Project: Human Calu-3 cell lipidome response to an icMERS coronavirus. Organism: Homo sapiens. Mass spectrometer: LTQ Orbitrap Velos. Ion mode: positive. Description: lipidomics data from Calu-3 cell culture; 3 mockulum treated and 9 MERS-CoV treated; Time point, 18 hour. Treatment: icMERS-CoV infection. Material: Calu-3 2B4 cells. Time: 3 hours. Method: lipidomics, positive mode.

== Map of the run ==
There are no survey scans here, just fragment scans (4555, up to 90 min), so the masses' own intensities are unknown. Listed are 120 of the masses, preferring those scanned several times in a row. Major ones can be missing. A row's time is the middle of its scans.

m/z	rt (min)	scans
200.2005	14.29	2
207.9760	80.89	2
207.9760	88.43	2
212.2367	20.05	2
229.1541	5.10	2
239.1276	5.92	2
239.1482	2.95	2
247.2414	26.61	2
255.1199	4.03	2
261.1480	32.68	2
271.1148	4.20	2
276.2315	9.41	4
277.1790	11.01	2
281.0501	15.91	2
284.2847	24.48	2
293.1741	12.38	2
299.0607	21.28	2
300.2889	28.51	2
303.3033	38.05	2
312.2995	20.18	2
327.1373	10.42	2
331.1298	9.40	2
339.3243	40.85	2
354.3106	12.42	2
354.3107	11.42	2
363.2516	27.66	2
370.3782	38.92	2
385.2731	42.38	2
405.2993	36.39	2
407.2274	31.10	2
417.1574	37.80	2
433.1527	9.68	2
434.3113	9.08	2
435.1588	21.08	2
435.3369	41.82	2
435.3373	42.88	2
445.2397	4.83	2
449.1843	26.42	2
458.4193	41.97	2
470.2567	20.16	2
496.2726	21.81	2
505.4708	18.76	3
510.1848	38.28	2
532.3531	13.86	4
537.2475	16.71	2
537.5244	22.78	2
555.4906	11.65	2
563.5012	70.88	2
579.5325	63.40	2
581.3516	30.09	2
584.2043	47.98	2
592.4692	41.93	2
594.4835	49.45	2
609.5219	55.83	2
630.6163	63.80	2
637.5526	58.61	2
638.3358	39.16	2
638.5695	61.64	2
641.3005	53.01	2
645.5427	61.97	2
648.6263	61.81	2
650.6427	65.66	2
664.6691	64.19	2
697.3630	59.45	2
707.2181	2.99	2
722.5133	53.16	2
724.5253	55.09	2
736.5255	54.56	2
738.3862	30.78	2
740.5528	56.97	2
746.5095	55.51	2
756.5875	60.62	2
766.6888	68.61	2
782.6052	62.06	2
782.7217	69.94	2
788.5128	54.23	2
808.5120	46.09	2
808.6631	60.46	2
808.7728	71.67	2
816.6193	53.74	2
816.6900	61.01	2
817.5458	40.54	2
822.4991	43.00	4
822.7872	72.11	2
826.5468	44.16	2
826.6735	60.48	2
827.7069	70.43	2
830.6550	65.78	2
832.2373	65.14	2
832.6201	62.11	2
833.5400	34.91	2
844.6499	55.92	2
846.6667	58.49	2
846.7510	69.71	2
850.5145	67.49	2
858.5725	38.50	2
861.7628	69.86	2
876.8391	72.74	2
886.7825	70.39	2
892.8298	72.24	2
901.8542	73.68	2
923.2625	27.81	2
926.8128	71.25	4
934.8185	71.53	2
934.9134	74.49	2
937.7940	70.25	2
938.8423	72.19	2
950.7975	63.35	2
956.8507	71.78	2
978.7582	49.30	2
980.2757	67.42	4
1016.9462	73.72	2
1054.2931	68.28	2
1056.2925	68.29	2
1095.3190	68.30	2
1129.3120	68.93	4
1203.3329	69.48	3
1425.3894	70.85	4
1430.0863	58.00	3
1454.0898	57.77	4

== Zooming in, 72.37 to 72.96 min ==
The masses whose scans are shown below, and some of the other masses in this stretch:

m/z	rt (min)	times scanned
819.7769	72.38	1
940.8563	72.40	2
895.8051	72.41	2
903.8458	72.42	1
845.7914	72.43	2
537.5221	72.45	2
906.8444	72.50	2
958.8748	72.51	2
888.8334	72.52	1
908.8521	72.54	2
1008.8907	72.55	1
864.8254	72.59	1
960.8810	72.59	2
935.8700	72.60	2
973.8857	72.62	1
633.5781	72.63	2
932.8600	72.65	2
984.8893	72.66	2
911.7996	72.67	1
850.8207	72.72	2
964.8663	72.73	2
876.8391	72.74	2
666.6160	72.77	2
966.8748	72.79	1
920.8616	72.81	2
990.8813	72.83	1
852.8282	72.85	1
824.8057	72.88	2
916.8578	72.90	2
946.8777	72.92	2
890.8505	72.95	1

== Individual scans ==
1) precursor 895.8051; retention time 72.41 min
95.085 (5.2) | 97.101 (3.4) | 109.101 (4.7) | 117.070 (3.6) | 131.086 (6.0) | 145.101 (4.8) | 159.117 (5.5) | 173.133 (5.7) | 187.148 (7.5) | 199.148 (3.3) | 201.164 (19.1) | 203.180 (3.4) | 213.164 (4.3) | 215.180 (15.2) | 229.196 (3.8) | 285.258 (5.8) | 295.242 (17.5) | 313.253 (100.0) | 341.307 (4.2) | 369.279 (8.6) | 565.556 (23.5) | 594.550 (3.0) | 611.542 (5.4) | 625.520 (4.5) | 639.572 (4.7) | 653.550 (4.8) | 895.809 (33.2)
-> Likely formula C59H106O5 ([M+H]+, ion C59H107O5+). Class: Glycerolipids.
Peak formulas, by exact mass: m/z 95.085 C7H11+ | m/z 109.101 C8H13+ | m/z 131.086 C10H11+ | m/z 145.101 C11H13+ | m/z 159.117 C12H15+ | m/z 173.133 C13H17+ | m/z 187.148 C14H19+ | m/z 201.164 C15H21+ | m/z 213.164 C16H21+ | m/z 215.180 C16H23+ | m/z 285.258 C21H33+ | m/z 295.242 C22H31+ | m/z 313.253 C22H33O+ | m/z 341.307 C21H41O3+ | m/z 369.279 C25H37O2+ | m/z 565.556 C37H73O3+ | m/z 611.542 C41H71O3+ | m/z 625.520 C41H69O4+ | m/z 639.572 C43H75O3+ | m/z 653.550 C43H73O4+ | m/z 895.809 C59H107O5+ precursor

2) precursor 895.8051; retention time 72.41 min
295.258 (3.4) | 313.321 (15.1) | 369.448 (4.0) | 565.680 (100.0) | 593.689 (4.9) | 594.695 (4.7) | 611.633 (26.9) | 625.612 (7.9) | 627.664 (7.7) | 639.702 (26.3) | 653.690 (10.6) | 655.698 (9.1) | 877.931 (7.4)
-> Composition C59H107O5+; not identified further. A better scan would help confirm this.

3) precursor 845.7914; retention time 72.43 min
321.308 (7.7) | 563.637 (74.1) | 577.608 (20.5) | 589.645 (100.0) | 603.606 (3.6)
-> Best ion formula, uncertain: C55H105O5+. A better scan would help confirm this.

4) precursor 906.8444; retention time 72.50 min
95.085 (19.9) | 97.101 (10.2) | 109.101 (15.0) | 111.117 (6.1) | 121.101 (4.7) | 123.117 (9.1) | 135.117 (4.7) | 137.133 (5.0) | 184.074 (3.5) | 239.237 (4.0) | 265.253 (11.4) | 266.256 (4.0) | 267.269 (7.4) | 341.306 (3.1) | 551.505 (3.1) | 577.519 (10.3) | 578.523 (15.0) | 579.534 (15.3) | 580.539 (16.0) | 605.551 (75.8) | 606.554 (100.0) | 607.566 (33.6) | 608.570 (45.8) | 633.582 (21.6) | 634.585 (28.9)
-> Lipid: TG 54:1 (C57H108O6, [M+NH4]+). Only the total of carbons and double bonds is known.
Peak formulas, by exact mass: m/z 95.085 C7H11+ | m/z 97.101 C7H13+ | m/z 109.101 C8H13+ | m/z 111.117 C8H15+ | m/z 121.101 C9H13+ | m/z 123.117 C9H15+ | m/z 135.117 C10H15+ | m/z 137.133 C10H17+ | m/z 265.253 C18H33O+ | m/z 267.269 C18H35O+ | m/z 577.519 C37H69O4+ | m/z 579.534 C37H71O4+ | m/z 605.551 C39H73O4+ | m/z 607.566 C39H75O4+ | m/z 633.582 C41H77O4+

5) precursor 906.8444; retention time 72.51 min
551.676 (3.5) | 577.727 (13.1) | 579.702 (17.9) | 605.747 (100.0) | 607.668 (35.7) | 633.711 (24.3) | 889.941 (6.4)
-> Best ion formula, uncertain: C57H112NO6+.

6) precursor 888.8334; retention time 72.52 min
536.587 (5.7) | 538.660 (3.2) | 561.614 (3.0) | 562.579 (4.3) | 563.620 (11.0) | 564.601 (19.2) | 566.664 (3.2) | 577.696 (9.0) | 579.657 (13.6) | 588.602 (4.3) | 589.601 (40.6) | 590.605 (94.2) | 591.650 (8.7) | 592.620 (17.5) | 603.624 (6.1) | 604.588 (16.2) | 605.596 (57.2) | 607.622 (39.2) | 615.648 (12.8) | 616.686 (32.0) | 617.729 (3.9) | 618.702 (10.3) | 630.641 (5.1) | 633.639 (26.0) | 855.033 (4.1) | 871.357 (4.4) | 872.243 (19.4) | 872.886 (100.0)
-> Best ion formula, uncertain: C57H110NO5+. A better scan would help confirm this.

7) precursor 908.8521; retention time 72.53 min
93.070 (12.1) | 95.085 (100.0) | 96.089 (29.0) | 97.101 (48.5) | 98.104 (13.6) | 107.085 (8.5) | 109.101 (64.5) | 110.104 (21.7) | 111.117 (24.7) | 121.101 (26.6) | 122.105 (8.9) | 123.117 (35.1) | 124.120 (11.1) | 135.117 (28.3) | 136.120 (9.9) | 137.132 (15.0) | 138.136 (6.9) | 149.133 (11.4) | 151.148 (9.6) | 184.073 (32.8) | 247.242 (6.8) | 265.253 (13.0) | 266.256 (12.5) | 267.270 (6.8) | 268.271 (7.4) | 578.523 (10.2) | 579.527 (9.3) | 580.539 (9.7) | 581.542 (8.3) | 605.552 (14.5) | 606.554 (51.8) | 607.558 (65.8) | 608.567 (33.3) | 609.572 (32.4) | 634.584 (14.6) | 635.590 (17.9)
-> Fragments with one fitting formula: 151.148 C11H19+, 149.133 C11H17+, 137.132 C10H17+, 135.117 C10H15+, 123.117 C9H15+, 121.101 C9H13+, 111.117 C8H15+, 109.101 C8H13+, 107.085 C8H11+, 97.101 C7H13+, 95.085 C7H11+, 93.070 C7H9+.

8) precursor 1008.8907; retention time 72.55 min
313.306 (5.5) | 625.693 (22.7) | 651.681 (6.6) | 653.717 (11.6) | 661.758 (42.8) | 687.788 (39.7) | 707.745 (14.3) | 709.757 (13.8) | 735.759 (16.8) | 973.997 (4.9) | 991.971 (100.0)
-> Best ion formula, uncertain: C65H118NO6+.

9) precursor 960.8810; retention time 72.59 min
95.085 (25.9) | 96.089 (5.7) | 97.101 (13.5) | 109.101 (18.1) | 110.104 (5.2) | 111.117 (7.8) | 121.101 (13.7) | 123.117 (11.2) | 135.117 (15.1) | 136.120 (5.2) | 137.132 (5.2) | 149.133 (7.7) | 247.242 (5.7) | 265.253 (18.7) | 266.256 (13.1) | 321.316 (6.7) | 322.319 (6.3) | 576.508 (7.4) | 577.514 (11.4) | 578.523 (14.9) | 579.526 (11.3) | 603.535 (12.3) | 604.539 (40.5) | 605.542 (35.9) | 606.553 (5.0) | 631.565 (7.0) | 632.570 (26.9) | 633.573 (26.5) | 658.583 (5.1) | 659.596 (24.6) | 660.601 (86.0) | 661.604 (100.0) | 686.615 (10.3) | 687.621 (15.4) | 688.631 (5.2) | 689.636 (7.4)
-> Composition C61H116NO6+; not identified further. The selected precursor is its M+2 isotope peak.

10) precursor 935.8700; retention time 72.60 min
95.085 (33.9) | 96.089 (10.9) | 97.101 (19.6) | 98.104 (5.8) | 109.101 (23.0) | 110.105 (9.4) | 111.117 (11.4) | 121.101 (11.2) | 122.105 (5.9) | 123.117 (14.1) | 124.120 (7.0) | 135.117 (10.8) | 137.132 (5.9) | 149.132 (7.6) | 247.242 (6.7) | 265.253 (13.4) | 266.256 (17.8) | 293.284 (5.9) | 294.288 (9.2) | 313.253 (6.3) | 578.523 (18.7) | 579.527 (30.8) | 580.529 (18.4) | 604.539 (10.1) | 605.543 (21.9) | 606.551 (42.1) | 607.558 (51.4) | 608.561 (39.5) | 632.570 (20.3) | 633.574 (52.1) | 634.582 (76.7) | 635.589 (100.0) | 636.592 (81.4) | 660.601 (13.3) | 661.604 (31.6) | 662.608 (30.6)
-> Fragments with one fitting formula: 149.132 C11H17+, 137.132 C10H17+, 135.117 C10H15+, 123.117 C9H15+, 121.101 C9H13+, 111.117 C8H15+, 109.101 C8H13+, 97.101 C7H13+, 95.085 C7H11+.

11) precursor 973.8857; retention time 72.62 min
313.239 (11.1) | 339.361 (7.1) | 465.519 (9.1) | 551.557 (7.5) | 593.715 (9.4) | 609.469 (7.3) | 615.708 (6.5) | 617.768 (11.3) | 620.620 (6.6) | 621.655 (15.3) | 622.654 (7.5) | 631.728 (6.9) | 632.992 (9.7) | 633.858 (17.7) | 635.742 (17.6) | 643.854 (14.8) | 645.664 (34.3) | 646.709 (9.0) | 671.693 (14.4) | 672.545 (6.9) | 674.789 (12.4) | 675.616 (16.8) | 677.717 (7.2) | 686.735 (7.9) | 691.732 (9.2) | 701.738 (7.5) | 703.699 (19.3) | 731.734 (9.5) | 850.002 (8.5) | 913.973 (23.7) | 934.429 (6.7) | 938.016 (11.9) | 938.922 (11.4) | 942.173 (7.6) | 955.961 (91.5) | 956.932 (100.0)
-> Best ion formula, uncertain: C61H117N2O6+. Another ion of the same compound would help confirm this.

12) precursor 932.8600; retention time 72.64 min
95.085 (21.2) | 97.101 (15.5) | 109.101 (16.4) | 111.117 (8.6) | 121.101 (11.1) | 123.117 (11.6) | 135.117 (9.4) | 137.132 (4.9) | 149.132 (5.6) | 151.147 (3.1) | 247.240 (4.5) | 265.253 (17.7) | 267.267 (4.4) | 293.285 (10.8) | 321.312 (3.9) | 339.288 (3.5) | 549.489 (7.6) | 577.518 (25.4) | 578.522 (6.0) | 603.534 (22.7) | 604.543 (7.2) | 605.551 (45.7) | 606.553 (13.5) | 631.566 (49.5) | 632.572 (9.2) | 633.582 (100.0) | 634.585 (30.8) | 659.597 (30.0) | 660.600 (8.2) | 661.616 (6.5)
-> Level 3: TG 56:2 | C59H110O6 | [M+NH4]+.
Peak formulas, by exact mass: m/z 95.085 C7H11+ | m/z 97.101 C7H13+ | m/z 109.101 C8H13+ | m/z 111.117 C8H15+ | m/z 121.101 C9H13+ | m/z 123.117 C9H15+ | m/z 135.117 C10H15+ | m/z 137.132 C10H17+ | m/z 149.132 C11H17+ | m/z 265.253 C18H33O+ | m/z 293.285 C20H37O+ | m/z 549.489 C35H65O4+ | m/z 577.518 C37H69O4+ | m/z 603.534 C39H71O4+ | m/z 605.551 C39H73O4+ | m/z 631.566 C41H75O4+ | m/z 633.582 C41H77O4+ | m/z 659.597 C43H79O4+ | m/z 661.616 C43H81O4+

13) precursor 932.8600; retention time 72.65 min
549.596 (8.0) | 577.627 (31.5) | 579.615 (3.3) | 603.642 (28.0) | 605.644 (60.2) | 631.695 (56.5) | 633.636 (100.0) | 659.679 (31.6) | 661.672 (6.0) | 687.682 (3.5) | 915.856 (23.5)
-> Best ion formula, uncertain: C59H114NO6+. A better scan would help confirm this.

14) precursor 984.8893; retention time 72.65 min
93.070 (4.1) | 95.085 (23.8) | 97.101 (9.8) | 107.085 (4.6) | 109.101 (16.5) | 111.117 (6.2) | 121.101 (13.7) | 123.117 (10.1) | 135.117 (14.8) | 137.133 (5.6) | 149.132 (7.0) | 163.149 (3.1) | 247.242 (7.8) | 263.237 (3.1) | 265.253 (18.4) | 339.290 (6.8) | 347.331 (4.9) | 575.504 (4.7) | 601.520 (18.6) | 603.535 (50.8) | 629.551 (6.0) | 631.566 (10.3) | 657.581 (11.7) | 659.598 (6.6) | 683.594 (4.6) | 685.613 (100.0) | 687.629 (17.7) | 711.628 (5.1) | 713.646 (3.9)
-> triacylglycerol; TG 60:4; C63H114O6; [M+NH4]+.
Peak formulas, by exact mass: m/z 93.070 C7H9+ | m/z 95.085 C7H11+ | m/z 97.101 C7H13+ | m/z 107.085 C8H11+ | m/z 109.101 C8H13+ | m/z 111.117 C8H15+ | m/z 121.101 C9H13+ | m/z 123.117 C9H15+ | m/z 135.117 C10H15+ | m/z 137.133 C10H17+ | m/z 149.132 C11H17+ | m/z 247.242 C18H31+ | m/z 265.253 C18H33O+ | m/z 339.290 C21H39O3+ | m/z 347.331 C24H43O+ | m/z 575.504 C37H67O4+ | m/z 601.520 C39H69O4+ | m/z 603.535 C39H71O4+ | m/z 629.551 C41H73O4+ | m/z 631.566 C41H75O4+ | m/z 657.581 C43H77O4+ | m/z 659.598 C43H79O4+ | m/z 685.613 C45H81O4+ | m/z 687.629 C45H83O4+ | m/z 711.628 C47H83O4+

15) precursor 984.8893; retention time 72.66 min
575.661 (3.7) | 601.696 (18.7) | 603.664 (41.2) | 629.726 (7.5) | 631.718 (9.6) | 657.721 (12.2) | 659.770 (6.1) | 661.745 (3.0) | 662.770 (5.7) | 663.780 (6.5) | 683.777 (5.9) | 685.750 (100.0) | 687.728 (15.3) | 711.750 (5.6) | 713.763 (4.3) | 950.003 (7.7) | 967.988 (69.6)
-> Best ion formula, uncertain: C63H118NO6+.

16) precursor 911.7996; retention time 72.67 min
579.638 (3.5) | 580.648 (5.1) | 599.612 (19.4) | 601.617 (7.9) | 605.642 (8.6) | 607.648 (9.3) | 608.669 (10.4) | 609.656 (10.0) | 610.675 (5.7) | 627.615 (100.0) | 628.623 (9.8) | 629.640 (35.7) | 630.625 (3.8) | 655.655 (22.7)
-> Composition C57H108NaO6+; not identified further. A better scan would help confirm this.

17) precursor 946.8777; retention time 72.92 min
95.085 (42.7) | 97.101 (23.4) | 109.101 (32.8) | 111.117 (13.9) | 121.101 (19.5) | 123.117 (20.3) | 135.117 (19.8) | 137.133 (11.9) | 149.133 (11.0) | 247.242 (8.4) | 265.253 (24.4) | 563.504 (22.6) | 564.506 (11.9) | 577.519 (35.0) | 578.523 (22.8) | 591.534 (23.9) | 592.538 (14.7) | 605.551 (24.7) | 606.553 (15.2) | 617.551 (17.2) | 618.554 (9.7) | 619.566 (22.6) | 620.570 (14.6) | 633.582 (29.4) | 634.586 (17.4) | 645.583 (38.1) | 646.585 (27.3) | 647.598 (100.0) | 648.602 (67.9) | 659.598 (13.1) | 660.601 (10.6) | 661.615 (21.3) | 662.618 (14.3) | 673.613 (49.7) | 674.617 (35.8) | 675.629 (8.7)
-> Level 3: TG 57:2 | C60H112O6 | [M+NH4]+.
Peak formulas, by exact mass: m/z 95.085 C7H11+ | m/z 97.101 C7H13+ | m/z 109.101 C8H13+ | m/z 111.117 C8H15+ | m/z 121.101 C9H13+ | m/z 123.117 C9H15+ | m/z 135.117 C10H15+ | m/z 137.133 C10H17+ | m/z 149.133 C11H17+ | m/z 247.242 C18H31+ | m/z 265.253 C18H33O+ | m/z 563.504 C36H67O4+ | m/z 577.519 C37H69O4+ | m/z 591.534 C38H71O4+ | m/z 605.551 C39H73O4+ | m/z 617.551 C40H73O4+ | m/z 619.566 C40H75O4+ | m/z 633.582 C41H77O4+ | m/z 645.583 C42H77O4+ | m/z 647.598 C42H79O4+ | m/z 659.598 C43H79O4+ | m/z 661.615 C43H81O4+ | m/z 673.613 C44H81O4+ | m/z 675.629 C44H83O4+

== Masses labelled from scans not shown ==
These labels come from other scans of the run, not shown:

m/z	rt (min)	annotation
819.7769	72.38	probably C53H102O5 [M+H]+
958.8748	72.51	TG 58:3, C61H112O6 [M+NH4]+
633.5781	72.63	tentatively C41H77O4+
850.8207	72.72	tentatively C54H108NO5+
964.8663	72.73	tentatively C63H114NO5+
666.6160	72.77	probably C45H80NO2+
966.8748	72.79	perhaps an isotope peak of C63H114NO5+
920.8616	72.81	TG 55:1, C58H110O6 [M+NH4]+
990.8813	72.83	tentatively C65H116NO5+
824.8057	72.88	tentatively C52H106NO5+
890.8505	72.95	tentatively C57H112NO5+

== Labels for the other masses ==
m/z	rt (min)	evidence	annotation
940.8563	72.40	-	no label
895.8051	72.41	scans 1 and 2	probably C59H106O5 [M+H]+
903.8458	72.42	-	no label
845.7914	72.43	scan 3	tentatively C55H105O5+
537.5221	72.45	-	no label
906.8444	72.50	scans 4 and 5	TG 54:1, C57H108O6 [M+NH4]+
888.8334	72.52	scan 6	tentatively C57H110NO5+
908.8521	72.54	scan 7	no label
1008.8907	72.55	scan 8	tentatively C65H118NO6+
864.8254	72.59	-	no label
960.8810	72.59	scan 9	perhaps an isotope peak of C61H116NO6+
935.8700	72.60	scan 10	no label
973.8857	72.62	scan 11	tentatively C61H117N2O6+
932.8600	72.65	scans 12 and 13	TG 56:2, C59H110O6 [M+NH4]+
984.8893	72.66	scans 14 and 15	TG 60:4, C63H114O6 [M+NH4]+
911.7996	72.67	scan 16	probably C57H108NaO6+
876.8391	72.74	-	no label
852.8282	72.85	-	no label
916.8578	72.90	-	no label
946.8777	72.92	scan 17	TG 57:2, C60H112O6 [M+NH4]+